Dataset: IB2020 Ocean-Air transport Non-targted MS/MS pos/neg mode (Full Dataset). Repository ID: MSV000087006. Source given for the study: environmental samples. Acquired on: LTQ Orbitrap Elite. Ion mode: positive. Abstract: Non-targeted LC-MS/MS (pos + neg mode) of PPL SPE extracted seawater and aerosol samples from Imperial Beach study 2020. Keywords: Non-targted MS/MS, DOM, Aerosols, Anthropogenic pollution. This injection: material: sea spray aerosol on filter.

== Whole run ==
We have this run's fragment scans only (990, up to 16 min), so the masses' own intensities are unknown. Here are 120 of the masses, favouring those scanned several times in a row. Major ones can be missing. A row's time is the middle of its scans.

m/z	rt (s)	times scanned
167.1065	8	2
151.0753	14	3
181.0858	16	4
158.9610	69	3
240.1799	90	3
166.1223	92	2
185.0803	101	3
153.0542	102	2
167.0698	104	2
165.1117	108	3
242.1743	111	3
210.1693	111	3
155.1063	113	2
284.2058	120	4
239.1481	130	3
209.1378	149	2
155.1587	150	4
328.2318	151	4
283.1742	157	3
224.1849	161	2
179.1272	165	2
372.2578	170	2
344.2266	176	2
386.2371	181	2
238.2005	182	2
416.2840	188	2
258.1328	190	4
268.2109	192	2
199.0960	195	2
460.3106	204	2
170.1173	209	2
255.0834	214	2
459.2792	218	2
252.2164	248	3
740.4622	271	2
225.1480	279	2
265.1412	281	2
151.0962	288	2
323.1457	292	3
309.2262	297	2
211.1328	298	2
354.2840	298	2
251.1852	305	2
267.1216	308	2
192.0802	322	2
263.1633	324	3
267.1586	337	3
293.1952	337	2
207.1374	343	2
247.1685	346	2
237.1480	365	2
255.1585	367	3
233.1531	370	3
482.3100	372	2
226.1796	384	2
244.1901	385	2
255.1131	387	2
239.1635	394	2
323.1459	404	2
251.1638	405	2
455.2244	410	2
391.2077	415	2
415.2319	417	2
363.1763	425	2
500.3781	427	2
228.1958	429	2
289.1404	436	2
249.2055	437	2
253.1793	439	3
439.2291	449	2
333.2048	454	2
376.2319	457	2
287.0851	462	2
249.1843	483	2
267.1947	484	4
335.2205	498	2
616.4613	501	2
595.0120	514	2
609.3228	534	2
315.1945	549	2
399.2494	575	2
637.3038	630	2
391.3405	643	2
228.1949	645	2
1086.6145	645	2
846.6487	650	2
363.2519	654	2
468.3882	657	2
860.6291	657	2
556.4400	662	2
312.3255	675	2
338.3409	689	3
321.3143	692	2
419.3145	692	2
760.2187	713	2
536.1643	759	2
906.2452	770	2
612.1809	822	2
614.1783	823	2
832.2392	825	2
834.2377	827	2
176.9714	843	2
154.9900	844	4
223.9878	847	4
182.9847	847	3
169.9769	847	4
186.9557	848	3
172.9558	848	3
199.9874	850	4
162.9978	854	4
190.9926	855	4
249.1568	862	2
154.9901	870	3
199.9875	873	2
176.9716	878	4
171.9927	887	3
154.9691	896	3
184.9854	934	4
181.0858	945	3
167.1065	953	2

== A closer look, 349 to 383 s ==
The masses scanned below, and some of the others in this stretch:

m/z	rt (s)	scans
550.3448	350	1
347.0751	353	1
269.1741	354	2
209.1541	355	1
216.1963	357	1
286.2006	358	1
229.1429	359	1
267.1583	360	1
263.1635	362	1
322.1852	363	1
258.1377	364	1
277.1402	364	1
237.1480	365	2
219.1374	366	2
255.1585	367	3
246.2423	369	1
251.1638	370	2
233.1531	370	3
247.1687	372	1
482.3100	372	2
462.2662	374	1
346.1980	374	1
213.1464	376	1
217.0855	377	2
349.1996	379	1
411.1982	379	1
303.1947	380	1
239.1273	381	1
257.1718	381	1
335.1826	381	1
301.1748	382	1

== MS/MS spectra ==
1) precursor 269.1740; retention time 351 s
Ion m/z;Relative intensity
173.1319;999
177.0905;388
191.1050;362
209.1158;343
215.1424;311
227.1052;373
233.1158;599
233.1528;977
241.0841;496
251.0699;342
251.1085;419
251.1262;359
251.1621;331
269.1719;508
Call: C15H25O4+; most likely C15H24O4 as [M+H]+. No structure assigned.
Peak assignments: m/z 173.1319 C13H17+; m/z 191.1050 C12H15O2+; m/z 209.1158 C12H17O3+; m/z 215.1424 C15H19O+; m/z 233.1528 C15H21O2+; m/z 269.1719 C15H25O4+ precursor

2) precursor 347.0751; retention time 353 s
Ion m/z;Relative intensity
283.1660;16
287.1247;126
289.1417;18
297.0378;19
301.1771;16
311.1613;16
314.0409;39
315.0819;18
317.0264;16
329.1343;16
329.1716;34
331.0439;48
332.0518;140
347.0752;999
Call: C17H15O8+; most likely C17H14O8 as [M+H]+. No structure assigned.

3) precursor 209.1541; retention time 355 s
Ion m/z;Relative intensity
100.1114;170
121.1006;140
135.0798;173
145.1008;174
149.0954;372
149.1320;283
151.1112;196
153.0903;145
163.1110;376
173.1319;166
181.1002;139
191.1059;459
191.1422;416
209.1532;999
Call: Losses from the precursor: 2 H2O to 173.1319, C2H4O2 to 149.1320. Small ions: 163.1110 C11H15O+, 151.1112 C10H15O+, 149.1320 C11H17+, 149.0954 C10H13O+, 135.0798 C9H11O+, 121.1006 C9H13+.

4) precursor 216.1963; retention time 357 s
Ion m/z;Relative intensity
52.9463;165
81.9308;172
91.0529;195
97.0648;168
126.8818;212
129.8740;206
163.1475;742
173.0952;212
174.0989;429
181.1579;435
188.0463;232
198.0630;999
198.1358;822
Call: Not annotated.

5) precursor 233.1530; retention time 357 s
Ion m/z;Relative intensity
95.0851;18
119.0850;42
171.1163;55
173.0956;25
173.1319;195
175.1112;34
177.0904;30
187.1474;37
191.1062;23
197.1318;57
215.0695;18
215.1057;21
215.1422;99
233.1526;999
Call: Composition C15H21O2+; not identified further.
Peak assignments: m/z 95.0851 C7H11+; m/z 119.0850 C9H11+; m/z 171.1163 C13H15+; m/z 173.0956 C12H13O+; m/z 173.1319 C13H17+; m/z 175.1112 C12H15O+; m/z 177.0904 C11H13O2+; m/z 187.1474 C14H19+; m/z 191.1062 C12H15O2+; m/z 197.1318 C15H17+; m/z 215.1422 C15H19O+; m/z 233.1526 C15H21O2+ precursor

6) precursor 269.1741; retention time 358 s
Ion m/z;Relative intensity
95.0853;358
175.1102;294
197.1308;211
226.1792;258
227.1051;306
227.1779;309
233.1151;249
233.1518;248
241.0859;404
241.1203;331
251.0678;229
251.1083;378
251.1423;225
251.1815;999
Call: Tentative composition C15H25O4+.

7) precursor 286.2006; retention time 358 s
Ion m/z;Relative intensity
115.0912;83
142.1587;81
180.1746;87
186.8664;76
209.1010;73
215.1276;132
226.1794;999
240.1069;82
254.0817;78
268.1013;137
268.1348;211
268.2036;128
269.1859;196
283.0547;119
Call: Composition C15H28NO4+; not identified further. Likely class: Carboxylic acids and derivatives.
Peak assignments: m/z 142.1587 C9H20N+; m/z 180.1746 C12H22N+; m/z 215.1276 C11H19O4+; m/z 226.1794 C13H24NO2+

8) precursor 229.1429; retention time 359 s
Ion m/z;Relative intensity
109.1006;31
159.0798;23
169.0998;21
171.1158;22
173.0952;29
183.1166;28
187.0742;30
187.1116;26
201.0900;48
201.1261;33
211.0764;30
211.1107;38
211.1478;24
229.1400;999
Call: Small ions: 109.1006 C8H13+.

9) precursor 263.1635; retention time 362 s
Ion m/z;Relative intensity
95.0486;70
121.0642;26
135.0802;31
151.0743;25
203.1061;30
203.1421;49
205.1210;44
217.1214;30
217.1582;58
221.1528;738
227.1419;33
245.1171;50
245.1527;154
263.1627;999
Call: Composition C16H23O3+; not identified further.
Peak assignments: m/z 95.0486 C6H7O+; m/z 135.0802 C9H11O+; m/z 203.1061 C13H15O2+; m/z 203.1421 C14H19O+; m/z 205.1210 C13H17O2+; m/z 217.1214 C14H17O2+; m/z 217.1582 C15H21O+; m/z 221.1528 C14H21O2+; m/z 227.1419 C16H19O+; m/z 245.1527 C16H21O2+; m/z 263.1627 C16H23O3+ precursor

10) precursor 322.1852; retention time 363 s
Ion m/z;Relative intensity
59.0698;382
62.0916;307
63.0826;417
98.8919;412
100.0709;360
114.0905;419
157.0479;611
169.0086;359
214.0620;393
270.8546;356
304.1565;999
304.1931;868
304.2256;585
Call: Tentative composition C14H28NO7+. This scan alone may not settle the call.

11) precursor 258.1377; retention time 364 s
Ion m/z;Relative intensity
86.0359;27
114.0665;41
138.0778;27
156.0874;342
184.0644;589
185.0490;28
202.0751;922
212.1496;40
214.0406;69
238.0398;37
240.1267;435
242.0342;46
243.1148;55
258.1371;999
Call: Putatively Terbutrynesulfoxide (C10H19N5OS, [M+H]+): CCNc1nc(NC(C)(C)C)nc(S(C)=O)n1.
Peak assignments: m/z 114.0665 C4H8N3O+; m/z 138.0778 C5H8N5+; m/z 156.0874 C5H10N5O+; m/z 184.0644 C6H10N5S+; m/z 185.0490 C6H9N4OS+ (piece *c1nc(NCC)nc(S(C)=O)n1); m/z 202.0751 C6H12N5OS+ (piece *Nc1nc(NCC)nc(S(C)=O)n1); m/z 212.1496 C9H18N5O+; m/z 240.1267 C10H18N5S+; m/z 258.1371 C10H20N5OS+ precursor

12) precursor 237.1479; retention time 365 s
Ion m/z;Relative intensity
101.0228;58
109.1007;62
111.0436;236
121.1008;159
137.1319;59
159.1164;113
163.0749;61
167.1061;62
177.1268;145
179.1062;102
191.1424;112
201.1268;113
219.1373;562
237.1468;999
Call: Composition C14H21O3+; not identified further.
Peak assignments: m/z 101.0228 C4H5O3+; m/z 109.1007 C8H13+; m/z 111.0436 C6H7O2+; m/z 121.1008 C9H13+; m/z 137.1319 C10H17+; m/z 159.1164 C12H15+; m/z 163.0749 C10H11O2+; m/z 167.1061 C10H15O2+; m/z 177.1268 C12H17O+; m/z 179.1062 C11H15O2+; m/z 191.1424 C13H19O+; m/z 201.1268 C14H17O+; m/z 219.1373 C14H19O2+; m/z 237.1468 C14H21O3+ precursor

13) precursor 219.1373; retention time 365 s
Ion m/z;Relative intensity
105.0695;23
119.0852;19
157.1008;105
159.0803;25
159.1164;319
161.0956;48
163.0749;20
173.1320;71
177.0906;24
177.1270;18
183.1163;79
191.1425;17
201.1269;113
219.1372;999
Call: Composition C14H19O2+; not identified further.
Peak assignments: m/z 105.0695 C8H9+; m/z 119.0852 C9H11+; m/z 157.1008 C12H13+; m/z 159.0803 C11H11O+; m/z 159.1164 C12H15+; m/z 161.0956 C11H13O+; m/z 163.0749 C10H11O2+; m/z 173.1320 C13H17+; m/z 177.0906 C11H13O2+; m/z 177.1270 C12H17O+; m/z 183.1163 C14H15+; m/z 191.1425 C13H19O+; m/z 201.1269 C14H17O+; m/z 219.1372 C14H19O2+ precursor

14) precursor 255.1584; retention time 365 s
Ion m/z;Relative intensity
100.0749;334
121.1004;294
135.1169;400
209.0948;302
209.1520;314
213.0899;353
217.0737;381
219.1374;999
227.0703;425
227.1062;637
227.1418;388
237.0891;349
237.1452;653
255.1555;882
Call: C14H23O4+; most likely C14H22O4 as [M+H]+. No structure assigned.

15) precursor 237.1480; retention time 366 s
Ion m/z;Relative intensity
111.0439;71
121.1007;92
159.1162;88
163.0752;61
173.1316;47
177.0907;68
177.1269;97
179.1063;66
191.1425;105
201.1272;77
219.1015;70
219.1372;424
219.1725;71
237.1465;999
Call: Appears at about the same time as scan 14, and the two masses fit one molecule, C14H22O4, as [M+H]+ there and [M+H-H2O]+ here. That would make the ion C14H21O3+.
Peak assignments: m/z 111.0439 C6H7O2+; m/z 121.1007 C9H13+; m/z 159.1162 C12H15+; m/z 163.0752 C10H11O2+; m/z 173.1316 C13H17+; m/z 177.0907 C11H13O2+; m/z 177.1269 C12H17O+; m/z 179.1063 C11H15O2+; m/z 191.1425 C13H19O+; m/z 201.1272 C14H17O+; m/z 219.1372 C14H19O2+; m/z 237.1465 C14H21O3+ precursor

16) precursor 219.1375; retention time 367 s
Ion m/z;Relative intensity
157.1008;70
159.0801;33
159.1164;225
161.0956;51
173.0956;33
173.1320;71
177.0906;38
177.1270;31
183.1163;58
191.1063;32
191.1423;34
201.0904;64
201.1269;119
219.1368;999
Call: Composition C14H19O2+; not identified further.
Peak assignments: m/z 157.1008 C12H13+; m/z 159.0801 C11H11O+; m/z 159.1164 C12H15+; m/z 161.0956 C11H13O+; m/z 173.0956 C12H13O+; m/z 173.1320 C13H17+; m/z 177.0906 C11H13O2+; m/z 177.1270 C12H17O+; m/z 183.1163 C14H15+; m/z 191.1063 C12H15O2+; m/z 191.1423 C13H19O+; m/z 201.1269 C14H17O+; m/z 219.1368 C14H19O2+ precursor

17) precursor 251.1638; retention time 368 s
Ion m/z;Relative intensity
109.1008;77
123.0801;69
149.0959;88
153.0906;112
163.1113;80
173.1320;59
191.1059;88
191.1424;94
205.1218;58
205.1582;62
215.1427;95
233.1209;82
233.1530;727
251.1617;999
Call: Composition C15H23O3+; not identified further.
Peak assignments: m/z 109.1008 C8H13+; m/z 123.0801 C8H11O+; m/z 149.0959 C10H13O+; m/z 153.0906 C9H13O2+; m/z 163.1113 C11H15O+; m/z 173.1320 C13H17+; m/z 191.1059 C12H15O2+; m/z 191.1424 C13H19O+; m/z 205.1218 C13H17O2+; m/z 205.1582 C14H21O+; m/z 215.1427 C15H19O+; m/z 233.1530 C15H21O2+; m/z 251.1617 C15H23O3+ precursor

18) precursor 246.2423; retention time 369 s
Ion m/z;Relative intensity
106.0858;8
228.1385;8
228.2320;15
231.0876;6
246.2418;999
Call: Composition C14H32NO2+; not identified further.
Peak assignments: m/z 106.0858 C4H12NO2+; m/z 228.2320 C14H30NO+; m/z 246.2418 C14H32NO2+ precursor
Ranked candidates for C14H28O2 [M+NH4]+: Myristic acid, CCCCCCCCCCCCCC(=O)O 27%; other 73%

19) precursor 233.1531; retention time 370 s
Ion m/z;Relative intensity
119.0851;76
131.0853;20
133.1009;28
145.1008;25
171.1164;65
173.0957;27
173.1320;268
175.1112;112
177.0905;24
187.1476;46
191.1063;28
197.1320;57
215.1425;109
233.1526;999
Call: Composition C15H21O2+; not identified further.
Peak assignments: m/z 119.0851 C9H11+; m/z 131.0853 C10H11+; m/z 133.1009 C10H13+; m/z 145.1008 C11H13+; m/z 171.1164 C13H15+; m/z 173.0957 C12H13O+; m/z 173.1320 C13H17+; m/z 175.1112 C12H15O+; m/z 177.0905 C11H13O2+; m/z 187.1476 C14H19+; m/z 191.1063 C12H15O2+; m/z 197.1320 C15H17+; m/z 215.1425 C15H19O+; m/z 233.1526 C15H21O2+ precursor

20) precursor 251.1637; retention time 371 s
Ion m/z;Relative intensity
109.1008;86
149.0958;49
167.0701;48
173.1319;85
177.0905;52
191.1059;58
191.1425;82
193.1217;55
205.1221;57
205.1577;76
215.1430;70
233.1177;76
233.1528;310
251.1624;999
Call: Composition C15H23O3+; not identified further.
Peak assignments: m/z 109.1008 C8H13+; m/z 149.0958 C10H13O+; m/z 167.0701 C9H11O3+; m/z 173.1319 C13H17+; m/z 177.0905 C11H13O2+; m/z 191.1059 C12H15O2+; m/z 191.1425 C13H19O+; m/z 193.1217 C12H17O2+; m/z 205.1221 C13H17O2+; m/z 205.1577 C14H21O+; m/z 215.1430 C15H19O+; m/z 233.1528 C15H21O2+; m/z 251.1624 C15H23O3+ precursor

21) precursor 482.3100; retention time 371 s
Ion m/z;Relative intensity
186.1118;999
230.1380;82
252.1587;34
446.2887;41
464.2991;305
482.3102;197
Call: Composition C26H44NO7+; not identified further.
Peak assignments: m/z 186.1118 C9H16NO3+; m/z 230.1380 C11H20NO4+; m/z 446.2887 C26H40NO5+; m/z 464.2991 C26H42NO6+; m/z 482.3102 C26H44NO7+ precursor

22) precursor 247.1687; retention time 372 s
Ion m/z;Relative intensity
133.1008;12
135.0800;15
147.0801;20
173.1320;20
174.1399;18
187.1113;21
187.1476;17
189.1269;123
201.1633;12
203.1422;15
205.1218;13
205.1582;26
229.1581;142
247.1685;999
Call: Composition C16H23O2+; not identified further.
Peak assignments: m/z 133.1008 C10H13+; m/z 135.0800 C9H11O+; m/z 147.0801 C10H11O+; m/z 173.1320 C13H17+; m/z 174.1399 C13H18+•; m/z 187.1113 C13H15O+; m/z 187.1476 C14H19+; m/z 189.1269 C13H17O+; m/z 201.1633 C15H21+; m/z 203.1422 C14H19O+; m/z 205.1218 C13H17O2+; m/z 205.1582 C14H21O+; m/z 229.1581 C16H21O+; m/z 247.1685 C16H23O2+ precursor

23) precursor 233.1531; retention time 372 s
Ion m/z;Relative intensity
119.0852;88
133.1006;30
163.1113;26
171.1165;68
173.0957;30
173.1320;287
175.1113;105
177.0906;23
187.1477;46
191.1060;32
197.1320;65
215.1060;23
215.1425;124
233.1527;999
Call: Composition C15H21O2+; not identified further.
Peak assignments: m/z 119.0852 C9H11+; m/z 133.1006 C10H13+; m/z 163.1113 C11H15O+; m/z 171.1165 C13H15+; m/z 173.0957 C12H13O+; m/z 173.1320 C13H17+; m/z 175.1113 C12H15O+; m/z 177.0906 C11H13O2+; m/z 187.1477 C14H19+; m/z 191.1060 C12H15O2+; m/z 197.1320 C15H17+; m/z 215.1425 C15H19O+; m/z 233.1527 C15H21O2+ precursor

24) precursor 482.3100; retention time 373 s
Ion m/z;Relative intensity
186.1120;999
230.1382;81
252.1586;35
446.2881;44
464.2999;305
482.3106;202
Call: Composition C26H44NO7+; not identified further.
Peak assignments: m/z 186.1120 C9H16NO3+; m/z 230.1382 C11H20NO4+; m/z 446.2881 C26H40NO5+; m/z 464.2999 C26H42NO6+; m/z 482.3106 C26H44NO7+ precursor

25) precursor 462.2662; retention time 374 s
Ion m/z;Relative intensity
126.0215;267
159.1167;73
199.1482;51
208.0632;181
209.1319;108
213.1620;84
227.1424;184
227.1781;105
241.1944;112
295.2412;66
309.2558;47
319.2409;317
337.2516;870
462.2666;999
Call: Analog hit: Taurodeoxycholic acid | CC(CCC(=O)NCCS(=O)(=O)O)C1CCC2C3CCC4CC(O)CCC4(C)C3CC(O)C12C | [M+H-2H2O]+ | delta -2.0157 | -H2. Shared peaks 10, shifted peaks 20. Ion formula C26H40NO4S+. The link is tentative.
Peak assignments: m/z 126.0215 C2H8NO3S+; m/z 159.1167 C12H15+; m/z 199.1482 C15H19+; m/z 208.0632 C7H14NO4S+; m/z 209.1319 C16H17+; m/z 213.1620 C16H21+; m/z 227.1424 C16H19O+; m/z 227.1781 C17H23+; m/z 241.1944 C18H25+; m/z 319.2409 C24H31+; m/z 337.2516 C24H33O+; m/z 462.2666 C26H40NO4S+ precursor

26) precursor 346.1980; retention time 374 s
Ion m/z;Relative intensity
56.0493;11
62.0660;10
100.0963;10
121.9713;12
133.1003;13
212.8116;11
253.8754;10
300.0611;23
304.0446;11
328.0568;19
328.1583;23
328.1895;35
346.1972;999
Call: Composition C18H29NNaO4+; not identified further. Another ion of the same compound would help confirm this.

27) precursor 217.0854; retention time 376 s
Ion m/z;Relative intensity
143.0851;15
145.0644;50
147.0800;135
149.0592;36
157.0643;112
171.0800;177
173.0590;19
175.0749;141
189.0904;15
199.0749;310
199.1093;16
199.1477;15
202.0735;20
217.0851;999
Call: Composition C13H13O3+; not identified further.
Peak assignments: m/z 143.0851 C11H11+; m/z 145.0644 C10H9O+; m/z 147.0800 C10H11O+; m/z 149.0592 C9H9O2+; m/z 157.0643 C11H9O+; m/z 171.0800 C12H11O+; m/z 173.0590 C11H9O2+; m/z 175.0749 C11H11O2+; m/z 189.0904 C12H13O2+; m/z 199.0749 C13H11O2+; m/z 217.0851 C13H13O3+ precursor

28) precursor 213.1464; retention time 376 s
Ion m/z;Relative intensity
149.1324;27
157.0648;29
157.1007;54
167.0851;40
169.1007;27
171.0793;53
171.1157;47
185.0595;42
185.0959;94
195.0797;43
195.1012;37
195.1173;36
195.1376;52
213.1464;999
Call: Not annotated.

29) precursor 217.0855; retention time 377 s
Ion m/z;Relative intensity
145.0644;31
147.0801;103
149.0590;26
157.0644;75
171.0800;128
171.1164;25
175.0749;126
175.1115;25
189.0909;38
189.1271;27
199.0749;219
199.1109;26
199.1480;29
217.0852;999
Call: Composition C13H13O3+; not identified further.
Peak assignments: m/z 145.0644 C10H9O+; m/z 147.0801 C10H11O+; m/z 149.0590 C9H9O2+; m/z 157.0644 C11H9O+; m/z 171.0800 C12H11O+; m/z 175.0749 C11H11O2+; m/z 189.0909 C12H13O2+; m/z 199.0749 C13H11O2+; m/z 217.0852 C13H13O3+ precursor

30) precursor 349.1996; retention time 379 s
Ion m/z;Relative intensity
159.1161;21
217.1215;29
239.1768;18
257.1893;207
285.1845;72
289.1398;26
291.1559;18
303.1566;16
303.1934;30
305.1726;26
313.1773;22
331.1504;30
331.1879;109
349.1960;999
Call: Losses from the precursor: H2O to 331.1879, 2 H2O to 313.1773, CH2O2 to 303.1934, CH2O2 + H2O to 285.1845. Small ions: 159.1161 C12H15+.

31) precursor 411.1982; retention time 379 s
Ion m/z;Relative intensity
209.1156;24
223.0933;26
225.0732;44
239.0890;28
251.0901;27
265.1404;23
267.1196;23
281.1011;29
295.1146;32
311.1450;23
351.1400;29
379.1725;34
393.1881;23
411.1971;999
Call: Tentative composition C19H32NaO8+.
Peak assignments: m/z 209.1156 C12H17O3+; m/z 223.0933 C10H16NaO4+; m/z 225.0732 C9H14NaO5+; m/z 239.0890 C10H16NaO5+; m/z 265.1404 C13H22NaO4+; m/z 267.1196 C12H20NaO5+; m/z 295.1146 C13H20NaO6+; m/z 311.1450 C14H24NaO6+; m/z 351.1400 C16H24NaO7+; m/z 379.1725 C18H28NaO7+; m/z 393.1881 C19H30NaO7+; m/z 411.1971 C19H32NaO8+ precursor

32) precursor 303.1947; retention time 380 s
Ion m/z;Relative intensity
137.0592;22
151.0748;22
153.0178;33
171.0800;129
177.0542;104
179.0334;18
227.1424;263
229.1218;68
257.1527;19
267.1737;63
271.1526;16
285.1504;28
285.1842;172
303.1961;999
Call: Composition C19H27O3+; not identified further.
Peak assignments: m/z 137.0592 C8H9O2+; m/z 151.0748 C9H11O2+; m/z 171.0800 C12H11O+; m/z 177.0542 C10H9O3+; m/z 227.1424 C16H19O+; m/z 229.1218 C15H17O2+; m/z 257.1527 C17H21O2+; m/z 267.1737 C19H23O+; m/z 285.1842 C19H25O2+; m/z 303.1961 C19H27O3+ precursor

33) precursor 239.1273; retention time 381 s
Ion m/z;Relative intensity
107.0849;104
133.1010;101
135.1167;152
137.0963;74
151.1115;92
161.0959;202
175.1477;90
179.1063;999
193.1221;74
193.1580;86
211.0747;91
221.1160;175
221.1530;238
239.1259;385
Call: C13H19O4+; most likely C13H18O4 as [M+H]+. No structure assigned.
Peak assignments: m/z 107.0849 C8H11+; m/z 133.1010 C10H13+; m/z 135.1167 C10H15+; m/z 137.0963 C9H13O+; m/z 151.1115 C10H15O+; m/z 161.0959 C11H13O+; m/z 179.1063 C11H15O2+; m/z 193.1221 C12H17O2+; m/z 221.1160 C13H17O3+; m/z 239.1259 C13H19O4+ precursor

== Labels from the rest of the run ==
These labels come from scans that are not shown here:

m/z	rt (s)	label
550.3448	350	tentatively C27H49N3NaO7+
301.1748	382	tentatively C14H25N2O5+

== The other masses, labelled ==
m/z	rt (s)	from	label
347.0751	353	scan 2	probably C17H14O8 [M+H]+
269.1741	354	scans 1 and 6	probably C15H24O4 [M+H]+
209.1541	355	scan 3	not assigned
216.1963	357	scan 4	not assigned
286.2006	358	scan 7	C15H28NO4+
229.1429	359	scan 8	not assigned
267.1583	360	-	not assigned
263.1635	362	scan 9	C16H23O3+
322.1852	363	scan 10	tentatively C14H28NO7+
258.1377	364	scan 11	putatively Terbutrynesulfoxide, C10H19N5OS [M+H]+
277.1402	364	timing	probably [M+Na]+ of the molecule that gives 255.1585 (C14H22O4)
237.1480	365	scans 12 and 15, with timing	probably [M+H-H2O]+ of the molecule that gives 255.1585 (C14H22O4)
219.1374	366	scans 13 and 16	C14H19O2+
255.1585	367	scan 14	probably C14H22O4 [M+H]+
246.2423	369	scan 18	C14H32NO2+
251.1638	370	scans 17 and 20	C15H23O3+
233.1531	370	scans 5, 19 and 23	C15H21O2+
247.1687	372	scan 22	C16H23O2+
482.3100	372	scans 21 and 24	C26H44NO7+
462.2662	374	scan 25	C26H40NO4S+
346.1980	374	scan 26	probably C18H29NNaO4+
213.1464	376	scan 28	not assigned
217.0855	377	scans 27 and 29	C13H13O3+
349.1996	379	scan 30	not assigned
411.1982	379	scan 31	tentatively C19H32NaO8+
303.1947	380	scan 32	C19H27O3+
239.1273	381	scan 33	probably C13H18O4 [M+H]+
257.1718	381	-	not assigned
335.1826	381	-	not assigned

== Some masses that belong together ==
- At 367 s, 3 masses probably come from one molecule, C14H22O4: 255.1585 [M+H]+, 277.1402 [M+Na]+ and 237.1480 [M+H-H2O]+.